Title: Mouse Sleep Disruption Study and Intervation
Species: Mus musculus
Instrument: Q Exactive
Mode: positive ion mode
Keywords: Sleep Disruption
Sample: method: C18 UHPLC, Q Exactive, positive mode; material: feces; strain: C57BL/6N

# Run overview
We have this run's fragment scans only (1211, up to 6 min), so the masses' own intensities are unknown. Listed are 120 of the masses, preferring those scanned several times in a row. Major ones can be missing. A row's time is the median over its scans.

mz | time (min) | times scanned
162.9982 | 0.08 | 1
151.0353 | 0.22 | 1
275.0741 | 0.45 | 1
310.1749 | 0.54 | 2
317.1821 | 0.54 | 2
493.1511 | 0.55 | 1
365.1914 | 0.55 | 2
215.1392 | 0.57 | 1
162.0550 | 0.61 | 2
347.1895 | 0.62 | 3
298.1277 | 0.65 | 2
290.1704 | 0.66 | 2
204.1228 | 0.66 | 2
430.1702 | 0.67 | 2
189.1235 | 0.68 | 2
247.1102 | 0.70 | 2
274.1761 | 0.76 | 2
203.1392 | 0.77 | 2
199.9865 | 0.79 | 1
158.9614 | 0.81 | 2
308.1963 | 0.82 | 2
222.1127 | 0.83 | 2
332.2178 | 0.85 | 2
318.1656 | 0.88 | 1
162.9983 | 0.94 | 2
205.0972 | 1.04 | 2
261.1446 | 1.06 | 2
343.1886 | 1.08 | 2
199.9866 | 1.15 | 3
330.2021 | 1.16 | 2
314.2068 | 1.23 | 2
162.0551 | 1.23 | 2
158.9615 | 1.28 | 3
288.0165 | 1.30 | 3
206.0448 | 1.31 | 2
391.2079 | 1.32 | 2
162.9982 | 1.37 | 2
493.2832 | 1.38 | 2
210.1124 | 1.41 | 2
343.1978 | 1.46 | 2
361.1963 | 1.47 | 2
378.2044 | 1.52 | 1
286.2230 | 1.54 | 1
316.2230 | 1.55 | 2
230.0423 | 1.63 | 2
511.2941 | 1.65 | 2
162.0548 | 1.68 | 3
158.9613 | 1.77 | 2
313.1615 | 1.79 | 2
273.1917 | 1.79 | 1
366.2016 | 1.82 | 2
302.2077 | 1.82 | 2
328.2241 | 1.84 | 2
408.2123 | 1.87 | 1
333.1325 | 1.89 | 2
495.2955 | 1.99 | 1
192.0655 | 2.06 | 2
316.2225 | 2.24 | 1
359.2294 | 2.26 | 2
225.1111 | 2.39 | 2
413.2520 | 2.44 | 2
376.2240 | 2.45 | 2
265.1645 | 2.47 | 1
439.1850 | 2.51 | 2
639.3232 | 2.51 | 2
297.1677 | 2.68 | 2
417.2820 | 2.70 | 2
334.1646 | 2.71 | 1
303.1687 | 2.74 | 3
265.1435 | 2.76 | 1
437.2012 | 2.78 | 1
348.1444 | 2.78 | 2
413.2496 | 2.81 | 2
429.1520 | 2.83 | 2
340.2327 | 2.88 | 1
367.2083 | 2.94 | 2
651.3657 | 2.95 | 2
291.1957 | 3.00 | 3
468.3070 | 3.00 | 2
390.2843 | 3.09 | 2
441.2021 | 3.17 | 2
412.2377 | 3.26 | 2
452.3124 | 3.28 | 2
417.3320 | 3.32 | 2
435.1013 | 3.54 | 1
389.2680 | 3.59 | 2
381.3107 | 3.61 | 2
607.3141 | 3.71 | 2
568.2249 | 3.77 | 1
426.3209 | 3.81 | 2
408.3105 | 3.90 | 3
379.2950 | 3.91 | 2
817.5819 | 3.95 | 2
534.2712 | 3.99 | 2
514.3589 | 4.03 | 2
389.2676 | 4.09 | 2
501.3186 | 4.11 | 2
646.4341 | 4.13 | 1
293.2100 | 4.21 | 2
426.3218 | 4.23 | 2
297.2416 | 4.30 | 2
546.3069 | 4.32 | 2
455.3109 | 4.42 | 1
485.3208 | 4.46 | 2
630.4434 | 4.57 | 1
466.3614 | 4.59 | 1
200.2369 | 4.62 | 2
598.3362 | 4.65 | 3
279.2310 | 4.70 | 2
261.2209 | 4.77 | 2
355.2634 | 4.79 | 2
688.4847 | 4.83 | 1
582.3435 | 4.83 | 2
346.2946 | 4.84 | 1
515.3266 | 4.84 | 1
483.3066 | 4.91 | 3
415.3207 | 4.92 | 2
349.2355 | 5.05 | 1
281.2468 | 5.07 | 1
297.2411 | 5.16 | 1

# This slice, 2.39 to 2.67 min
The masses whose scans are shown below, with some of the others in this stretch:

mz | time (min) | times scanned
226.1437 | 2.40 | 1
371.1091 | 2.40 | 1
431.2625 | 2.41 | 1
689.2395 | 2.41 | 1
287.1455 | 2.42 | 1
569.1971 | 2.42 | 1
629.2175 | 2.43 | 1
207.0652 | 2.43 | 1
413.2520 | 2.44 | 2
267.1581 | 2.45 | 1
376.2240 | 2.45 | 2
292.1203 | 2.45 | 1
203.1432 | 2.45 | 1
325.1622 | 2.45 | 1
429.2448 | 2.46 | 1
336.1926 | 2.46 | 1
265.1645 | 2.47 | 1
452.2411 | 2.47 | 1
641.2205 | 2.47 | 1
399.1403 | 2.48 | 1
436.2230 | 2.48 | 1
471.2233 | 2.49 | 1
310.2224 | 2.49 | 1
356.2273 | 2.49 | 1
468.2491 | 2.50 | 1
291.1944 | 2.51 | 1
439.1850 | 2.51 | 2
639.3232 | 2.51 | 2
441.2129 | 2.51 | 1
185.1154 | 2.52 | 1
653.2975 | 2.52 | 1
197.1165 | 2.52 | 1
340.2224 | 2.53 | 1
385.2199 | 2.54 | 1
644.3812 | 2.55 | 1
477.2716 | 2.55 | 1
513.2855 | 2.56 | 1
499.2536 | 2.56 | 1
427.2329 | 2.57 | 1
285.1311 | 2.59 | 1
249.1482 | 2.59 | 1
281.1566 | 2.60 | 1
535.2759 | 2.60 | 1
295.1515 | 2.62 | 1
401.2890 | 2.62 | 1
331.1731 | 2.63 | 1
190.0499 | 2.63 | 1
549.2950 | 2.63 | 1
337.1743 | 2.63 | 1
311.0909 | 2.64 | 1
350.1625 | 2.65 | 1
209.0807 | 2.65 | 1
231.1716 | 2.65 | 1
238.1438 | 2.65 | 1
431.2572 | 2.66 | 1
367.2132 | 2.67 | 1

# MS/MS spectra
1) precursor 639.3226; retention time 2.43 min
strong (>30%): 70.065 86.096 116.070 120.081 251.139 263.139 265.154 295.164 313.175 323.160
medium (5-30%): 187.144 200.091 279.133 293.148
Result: Ion C30H47N4O11+, likely [M+H]+ of C30H46N4O11; structure open. Likely class: Carboxylic acids and derivatives.
Candidates for C30H46N4O11 [M+H]+, with the chance of each: CC(C)CC(NC(=O)C(NCC(=O)C(O)C(O)C(O)CO)C(C)O)C(=O)NC(Cc1ccccc1)C(=O)N1CCCC1C(=O)O (in silico): 18% | something else: 82%

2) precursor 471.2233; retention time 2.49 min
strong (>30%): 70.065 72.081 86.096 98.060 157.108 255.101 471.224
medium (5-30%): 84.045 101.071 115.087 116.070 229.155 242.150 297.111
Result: Fragments with one fitting formula: 116.070 C5H10NO2+, 101.071 C4H9N2O+, 86.096 C5H12N+, 72.081 C4H10N+, 70.065 C4H8N+. Possible markers: 86.096 (leucine or isoleucine immonium), 70.065 (proline immonium).

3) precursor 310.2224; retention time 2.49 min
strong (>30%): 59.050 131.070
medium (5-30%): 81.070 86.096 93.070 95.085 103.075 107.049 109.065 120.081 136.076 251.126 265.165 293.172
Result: Precursor loses C2H7N to 265.165. Fragments with one fitting formula: 95.085 C7H11+, 93.070 C7H9+, 86.096 C5H12N+, 81.070 C6H9+, 59.050 C3H7O+. Ranked ion formulas (unconfirmed): C14H32NO6+ 0.39.

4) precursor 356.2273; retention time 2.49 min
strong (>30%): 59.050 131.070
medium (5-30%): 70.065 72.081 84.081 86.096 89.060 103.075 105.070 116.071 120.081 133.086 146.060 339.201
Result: Tentative composition C15H34NO8+. This spectrum alone may not be enough to confirm it.

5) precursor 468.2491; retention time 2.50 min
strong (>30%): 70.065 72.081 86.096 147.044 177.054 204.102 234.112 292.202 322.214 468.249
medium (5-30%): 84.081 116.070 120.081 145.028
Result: Tentatively COc1cc(C=CC(=O)N(CCCCN)CCCNC(=O)C=Cc2ccc(O)cc2)ccc1O or a related isomer (C26H33N3O5, [M+H]+).
Candidates for C26H33N3O5 [M+H]+, with the chance of each: COc1cc(C=CC(=O)N(CCCCN)CCCNC(=O)C=Cc2ccc(O)cc2)ccc1O: 8% | COc1cc(C=CC(=O)NCCCCNCCCNC(=O)C=Cc2ccc(O)cc2)ccc1O: 7% | COc1cc(C=CC(=O)NCCCN(CCCCN)C(=O)C=Cc2ccc(O)cc2)ccc1O: 6% | COc1cc(C=CC(=O)NCCCNCCCCNC(=O)C=Cc2ccc(O)cc2)ccc1O: 6% | something else: 73%

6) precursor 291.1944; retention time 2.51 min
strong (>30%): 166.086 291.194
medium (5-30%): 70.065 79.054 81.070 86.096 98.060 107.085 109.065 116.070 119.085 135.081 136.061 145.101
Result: Fragments with one fitting formula: 119.085 C9H11+, 107.085 C8H11+, 86.096 C5H12N+, 81.070 C6H9+, 70.065 C4H8N+. Possible markers: 86.096 (leucine or isoleucine immonium), 70.065 (proline immonium).

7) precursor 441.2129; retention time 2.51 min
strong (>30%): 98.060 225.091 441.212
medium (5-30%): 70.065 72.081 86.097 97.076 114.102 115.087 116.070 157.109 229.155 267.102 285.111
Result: Ion C23H29N4O5+, likely [M+H]+ of C23H28N4O5; structure open.
Candidates for C23H28N4O5 [M+H]+, with the chance of each: N=C(N)NCCCCNC(=O)C1c2cc(CCC(=O)O)ccc2OC1c1ccc(O)cc1 (in silico): 13% | N=C(N)NCCCCNC(=O)C1C(c2ccc(O)cc2)C(C(=O)O)C1c1ccc(O)cc1 (in silico): 3% | something else: 84%

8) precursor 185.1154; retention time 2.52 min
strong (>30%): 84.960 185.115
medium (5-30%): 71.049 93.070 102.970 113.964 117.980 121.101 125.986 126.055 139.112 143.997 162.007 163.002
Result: Tentative composition C10H17O3+. This scan alone may not settle the call. Much of the strong signal is not assigned to this ion.

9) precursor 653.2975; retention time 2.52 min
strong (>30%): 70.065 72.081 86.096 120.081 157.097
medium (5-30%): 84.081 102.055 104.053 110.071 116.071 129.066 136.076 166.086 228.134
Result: Fragments with one fitting formula: 120.081 C8H10N+, 86.096 C5H12N+, 84.081 C5H10N+, 72.081 C4H10N+, 70.065 C4H8N+. Possible markers: 120.081 (phenylalanine immonium), 86.096 (leucine or isoleucine immonium), 84.081 (lysine or pipecolate immonium).

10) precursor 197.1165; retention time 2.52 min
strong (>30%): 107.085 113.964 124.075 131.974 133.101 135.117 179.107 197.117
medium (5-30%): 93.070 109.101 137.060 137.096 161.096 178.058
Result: Precursor loses H2O to 179.107, 2 H2O to 161.096, C2H4O2 to 137.096, CH2O2 + H2O to 133.101. Tentatively Loliolide, CC1(C)CC(O)CC2(C)OC(=O)C=C12 or a related isomer (C11H16O3, [M+H]+).
Candidates for C11H16O3 [M+H]+, with the chance of each: Loliolide, CC1(C)CC(O)CC2(C)OC(=O)C=C12: 29% | 9-ethyl-9-hydroxy-4-oxatricyclo[5.2.1.02,6]decan-3-one, CCC1(O)CC2CC1C1C(=O)OCC21: 6% | 9-ethyl-8-hydroxy-4-oxatricyclo[5.2.1.02,6]decan-3-one, CCC1C(O)C2CC1C1C(=O)OCC21: 5% | 8-ethyl-9-hydroxy-4-oxatricyclo[5.2.1.02,6]decan-3-one, CCC1C(O)C2CC1C1COC(=O)C21: 5% | 8-hydroxy-5,5-dimethyl-4-oxatricyclo[5.2.1.02,6]decan-3-one, CC1(C)OC(=O)C2C3CC(O)C(C3)C21: 5% | something else: 50%

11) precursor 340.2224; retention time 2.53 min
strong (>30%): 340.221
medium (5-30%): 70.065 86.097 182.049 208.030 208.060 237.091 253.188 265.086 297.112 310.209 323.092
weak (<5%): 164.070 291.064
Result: Fragments with one fitting formula: 86.097 C5H12N+, 70.065 C4H8N+. Possible markers: 86.097 (leucine or isoleucine immonium), 70.065 (proline immonium).

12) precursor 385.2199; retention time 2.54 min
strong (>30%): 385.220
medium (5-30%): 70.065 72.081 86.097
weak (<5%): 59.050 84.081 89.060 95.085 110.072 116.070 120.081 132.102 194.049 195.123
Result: Fragments with one fitting formula: 116.070 C5H10NO2+, 86.097 C5H12N+, 84.081 C5H10N+, 72.081 C4H10N+, 70.065 C4H8N+. Possible markers: 86.097 (leucine or isoleucine immonium), 84.081 (lysine or pipecolate immonium), 70.065 (proline immonium).

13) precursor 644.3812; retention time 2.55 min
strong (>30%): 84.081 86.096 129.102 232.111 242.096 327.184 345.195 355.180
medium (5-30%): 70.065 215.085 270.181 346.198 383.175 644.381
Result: Fragments with one fitting formula: 86.096 C5H12N+, 84.081 C5H10N+, 70.065 C4H8N+. Possible markers: 86.096 (leucine or isoleucine immonium), 84.081 (lysine or pipecolate immonium), 70.065 (proline immonium).

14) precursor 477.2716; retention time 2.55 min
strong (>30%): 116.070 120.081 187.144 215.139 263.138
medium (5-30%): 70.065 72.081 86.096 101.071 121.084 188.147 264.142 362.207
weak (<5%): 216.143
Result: Ion C24H37N4O6+, likely [M+H]+ of C24H36N4O6; structure open.
Candidates for C24H36N4O6 [M+H]+, with the chance of each: CCC(C)C(NC(=O)C(N)C(C)O)C(=O)NC(Cc1ccccc1)C(=O)N1CCCC1C(=O)O (in silico): 13% | CC(C)CC(NC(=O)C(N)C(C)O)C(=O)NC(Cc1ccccc1)C(=O)N1CCCC1C(=O)O (in silico): 8% | something else: 79%

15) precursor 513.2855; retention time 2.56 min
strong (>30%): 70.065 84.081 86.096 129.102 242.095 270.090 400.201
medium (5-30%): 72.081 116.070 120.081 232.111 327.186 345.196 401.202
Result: Fragments with one fitting formula: 120.081 C8H10N+, 86.096 C5H12N+, 84.081 C5H10N+, 72.081 C4H10N+, 70.065 C4H8N+. Possible markers: 120.081 (phenylalanine immonium), 86.096 (leucine or isoleucine immonium), 84.081 (lysine or pipecolate immonium).

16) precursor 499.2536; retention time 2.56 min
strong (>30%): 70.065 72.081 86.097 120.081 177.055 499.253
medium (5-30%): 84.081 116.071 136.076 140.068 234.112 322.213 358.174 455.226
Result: Comes out with scan 14, and together they fit one molecule, C24H36N4O6, as [M+H]+ there and [M+Na]+ here. The ion is then C24H36N4NaO6+.
Candidates for C24H36N4O6 [M+Na]+, with the chance of each: CCC(C)C(N)C(=O)NC(C(=O)NC(Cc1ccccc1)C(=O)N1CCCC1C(=O)O)C(C)O (in silico): 8% | CCC(C)C(NC(=O)C(N)C(C)O)C(=O)NC(Cc1ccccc1)C(=O)N1CCCC1C(=O)O (in silico): 3% | something else: 89%

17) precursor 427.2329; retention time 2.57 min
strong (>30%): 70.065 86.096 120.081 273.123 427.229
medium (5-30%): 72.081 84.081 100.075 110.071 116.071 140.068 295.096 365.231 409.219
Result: Fragments with one fitting formula: 120.081 C8H10N+, 86.096 C5H12N+, 84.081 C5H10N+, 72.081 C4H10N+, 70.065 C4H8N+. Possible markers: 120.081 (phenylalanine immonium), 86.096 (leucine or isoleucine immonium), 84.081 (lysine or pipecolate immonium). Ranked ion formulas (unconfirmed): C23H31N4O4+ 0.53. Top candidate: [M+H]+ of C23H30N4O4.

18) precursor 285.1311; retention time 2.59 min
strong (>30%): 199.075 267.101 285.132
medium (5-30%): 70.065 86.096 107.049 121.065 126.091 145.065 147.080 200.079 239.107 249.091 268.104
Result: Reads as calcium adduct ion (CaC12H25N2OS+).

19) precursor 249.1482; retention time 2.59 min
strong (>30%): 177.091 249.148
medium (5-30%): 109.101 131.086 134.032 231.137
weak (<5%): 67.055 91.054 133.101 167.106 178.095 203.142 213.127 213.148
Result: Composition C15H21O3+; not identified further.

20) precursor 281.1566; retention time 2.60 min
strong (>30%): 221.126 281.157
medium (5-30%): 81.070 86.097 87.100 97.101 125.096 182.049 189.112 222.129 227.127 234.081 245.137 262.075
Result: Precursor loses 2 H2O to 245.137. Fragments with one fitting formula: 97.101 C7H13+, 86.097 C5H12N+, 81.070 C6H9+. Possible markers: 86.097 (leucine or isoleucine immonium).

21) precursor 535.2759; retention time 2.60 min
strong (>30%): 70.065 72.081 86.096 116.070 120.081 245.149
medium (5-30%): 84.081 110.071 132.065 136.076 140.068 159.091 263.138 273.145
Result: Ion C26H39N4O8+, likely [M+H]+ of C26H38N4O8; structure open. This scan alone may not settle the call.

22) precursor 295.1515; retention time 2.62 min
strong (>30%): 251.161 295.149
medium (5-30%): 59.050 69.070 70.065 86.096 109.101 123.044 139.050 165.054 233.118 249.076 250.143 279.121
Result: Precursor loses CO2 to 251.161. Fragments with one fitting formula: 109.101 C8H13+, 86.096 C5H12N+, 70.065 C4H8N+, 69.070 C5H9+, 59.050 C3H7O+. Possible markers: 86.096 (leucine or isoleucine immonium), 70.065 (proline immonium).

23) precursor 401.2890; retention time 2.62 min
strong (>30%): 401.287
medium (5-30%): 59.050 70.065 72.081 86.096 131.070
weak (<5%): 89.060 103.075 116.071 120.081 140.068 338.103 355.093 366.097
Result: Fragments with one fitting formula: 89.060 C4H9O2+, 86.096 C5H12N+, 72.081 C4H10N+, 70.065 C4H8N+, 59.050 C3H7O+. Possible markers: 89.060 (polyethylene glycol unit), 86.096 (leucine or isoleucine immonium), 70.065 (proline immonium).

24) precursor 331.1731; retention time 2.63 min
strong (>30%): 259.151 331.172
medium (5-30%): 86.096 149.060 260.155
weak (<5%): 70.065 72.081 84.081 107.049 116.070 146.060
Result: Fragments with one fitting formula: 86.096 C5H12N+, 84.081 C5H10N+, 72.081 C4H10N+, 70.065 C4H8N+. Possible markers: 86.096 (leucine or isoleucine immonium).

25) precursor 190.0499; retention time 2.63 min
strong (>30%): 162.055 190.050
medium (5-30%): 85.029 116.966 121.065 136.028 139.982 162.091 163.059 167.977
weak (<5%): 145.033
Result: Precursor loses CO to 162.055. Likely Kynurenic acid, O=C(O)c1cc(=O)c2ccccc2[nH]1 (C10H7NO3, [M+H]+). Likely class: Quinolines and derivatives. This scan alone may not settle the call.
Candidates for C10H7NO3 [M+H]+, with the chance of each: Kynurenic acid, O=C(O)c1cc(=O)c2ccccc2[nH]1: 72% | something else: 28%

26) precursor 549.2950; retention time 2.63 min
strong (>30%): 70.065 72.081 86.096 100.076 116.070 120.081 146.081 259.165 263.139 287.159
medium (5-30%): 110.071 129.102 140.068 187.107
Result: Ion C27H41N4O8+, likely [M+H]+ of C27H40N4O8; structure open.

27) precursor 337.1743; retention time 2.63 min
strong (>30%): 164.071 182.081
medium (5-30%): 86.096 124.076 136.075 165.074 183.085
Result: Ion C17H25N2O5+, likely [M+H]+ of C17H24N2O5; structure open. This scan alone may not settle the call.

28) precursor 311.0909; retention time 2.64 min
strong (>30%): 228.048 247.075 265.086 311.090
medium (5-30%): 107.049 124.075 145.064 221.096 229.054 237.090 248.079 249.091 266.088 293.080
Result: Composition C18H15O5+; not identified further.

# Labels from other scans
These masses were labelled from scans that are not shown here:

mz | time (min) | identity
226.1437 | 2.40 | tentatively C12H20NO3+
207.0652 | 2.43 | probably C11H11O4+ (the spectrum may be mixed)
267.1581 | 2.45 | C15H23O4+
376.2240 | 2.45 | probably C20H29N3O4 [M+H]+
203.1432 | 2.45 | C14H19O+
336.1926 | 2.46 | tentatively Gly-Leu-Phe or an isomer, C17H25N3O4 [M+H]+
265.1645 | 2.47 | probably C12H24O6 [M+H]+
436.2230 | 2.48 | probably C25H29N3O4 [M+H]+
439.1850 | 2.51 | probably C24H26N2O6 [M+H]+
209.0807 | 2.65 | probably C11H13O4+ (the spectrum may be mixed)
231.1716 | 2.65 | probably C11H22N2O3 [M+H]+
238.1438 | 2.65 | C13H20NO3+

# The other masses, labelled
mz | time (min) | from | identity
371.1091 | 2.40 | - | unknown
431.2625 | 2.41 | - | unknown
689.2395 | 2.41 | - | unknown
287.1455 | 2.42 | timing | probably [M+Na]+ of the molecule that gives 265.1645 (C12H24O6)
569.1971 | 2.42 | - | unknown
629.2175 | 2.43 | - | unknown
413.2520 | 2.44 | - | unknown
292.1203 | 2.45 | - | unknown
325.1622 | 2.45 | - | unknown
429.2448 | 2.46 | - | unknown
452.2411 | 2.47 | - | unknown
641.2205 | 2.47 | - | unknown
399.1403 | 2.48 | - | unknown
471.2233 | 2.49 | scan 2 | unknown
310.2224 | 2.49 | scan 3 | unknown
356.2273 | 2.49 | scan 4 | tentatively C15H34NO8+
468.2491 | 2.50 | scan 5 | tentatively COc1cc(C=CC(=O)N(CCCCN)CCCNC(=O)C=Cc2ccc(O)cc2)ccc1O or an isomer, C26H33N3O5 [M+H]+
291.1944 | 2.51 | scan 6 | unknown
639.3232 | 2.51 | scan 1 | probably C30H46N4O11 [M+H]+
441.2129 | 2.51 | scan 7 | probably C23H28N4O5 [M+H]+
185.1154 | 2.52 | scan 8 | tentatively C10H17O3+ (the spectrum may be mixed)
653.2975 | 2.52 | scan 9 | unknown
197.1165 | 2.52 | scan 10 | tentatively Loliolide or an isomer, C11H16O3 [M+H]+
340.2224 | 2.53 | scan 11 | unknown
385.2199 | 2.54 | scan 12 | unknown
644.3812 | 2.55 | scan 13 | unknown
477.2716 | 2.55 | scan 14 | probably C24H36N4O6 [M+H]+
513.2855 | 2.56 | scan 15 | unknown
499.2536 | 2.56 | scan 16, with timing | probably [M+Na]+ of the molecule that gives 477.2716 (C24H36N4O6)
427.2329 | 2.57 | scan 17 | unknown
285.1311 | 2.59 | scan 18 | probably a calcium adduct ion
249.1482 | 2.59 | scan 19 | C15H21O3+
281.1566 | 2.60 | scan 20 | unknown
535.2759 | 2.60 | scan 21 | probably C26H38N4O8 [M+H]+
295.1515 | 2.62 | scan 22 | unknown
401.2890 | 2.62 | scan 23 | unknown
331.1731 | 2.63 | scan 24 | unknown
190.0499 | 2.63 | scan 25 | likely Kynurenic acid, C10H7NO3 [M+H]+
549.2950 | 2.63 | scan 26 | probably C27H40N4O8 [M+H]+
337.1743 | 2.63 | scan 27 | probably C17H24N2O5 [M+H]+
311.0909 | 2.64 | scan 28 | C18H15O5+
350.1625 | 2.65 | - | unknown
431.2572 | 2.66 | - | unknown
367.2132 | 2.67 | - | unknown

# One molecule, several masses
- At 2.47 min, 2 masses probably come from one molecule, C12H24O6: 265.1645 [M+H]+ and 287.1455 [M+Na]+.
- At 2.55 min, 2 masses probably come from one molecule, C24H36N4O6: 477.2716 [M+H]+ and 499.2536 [M+Na]+.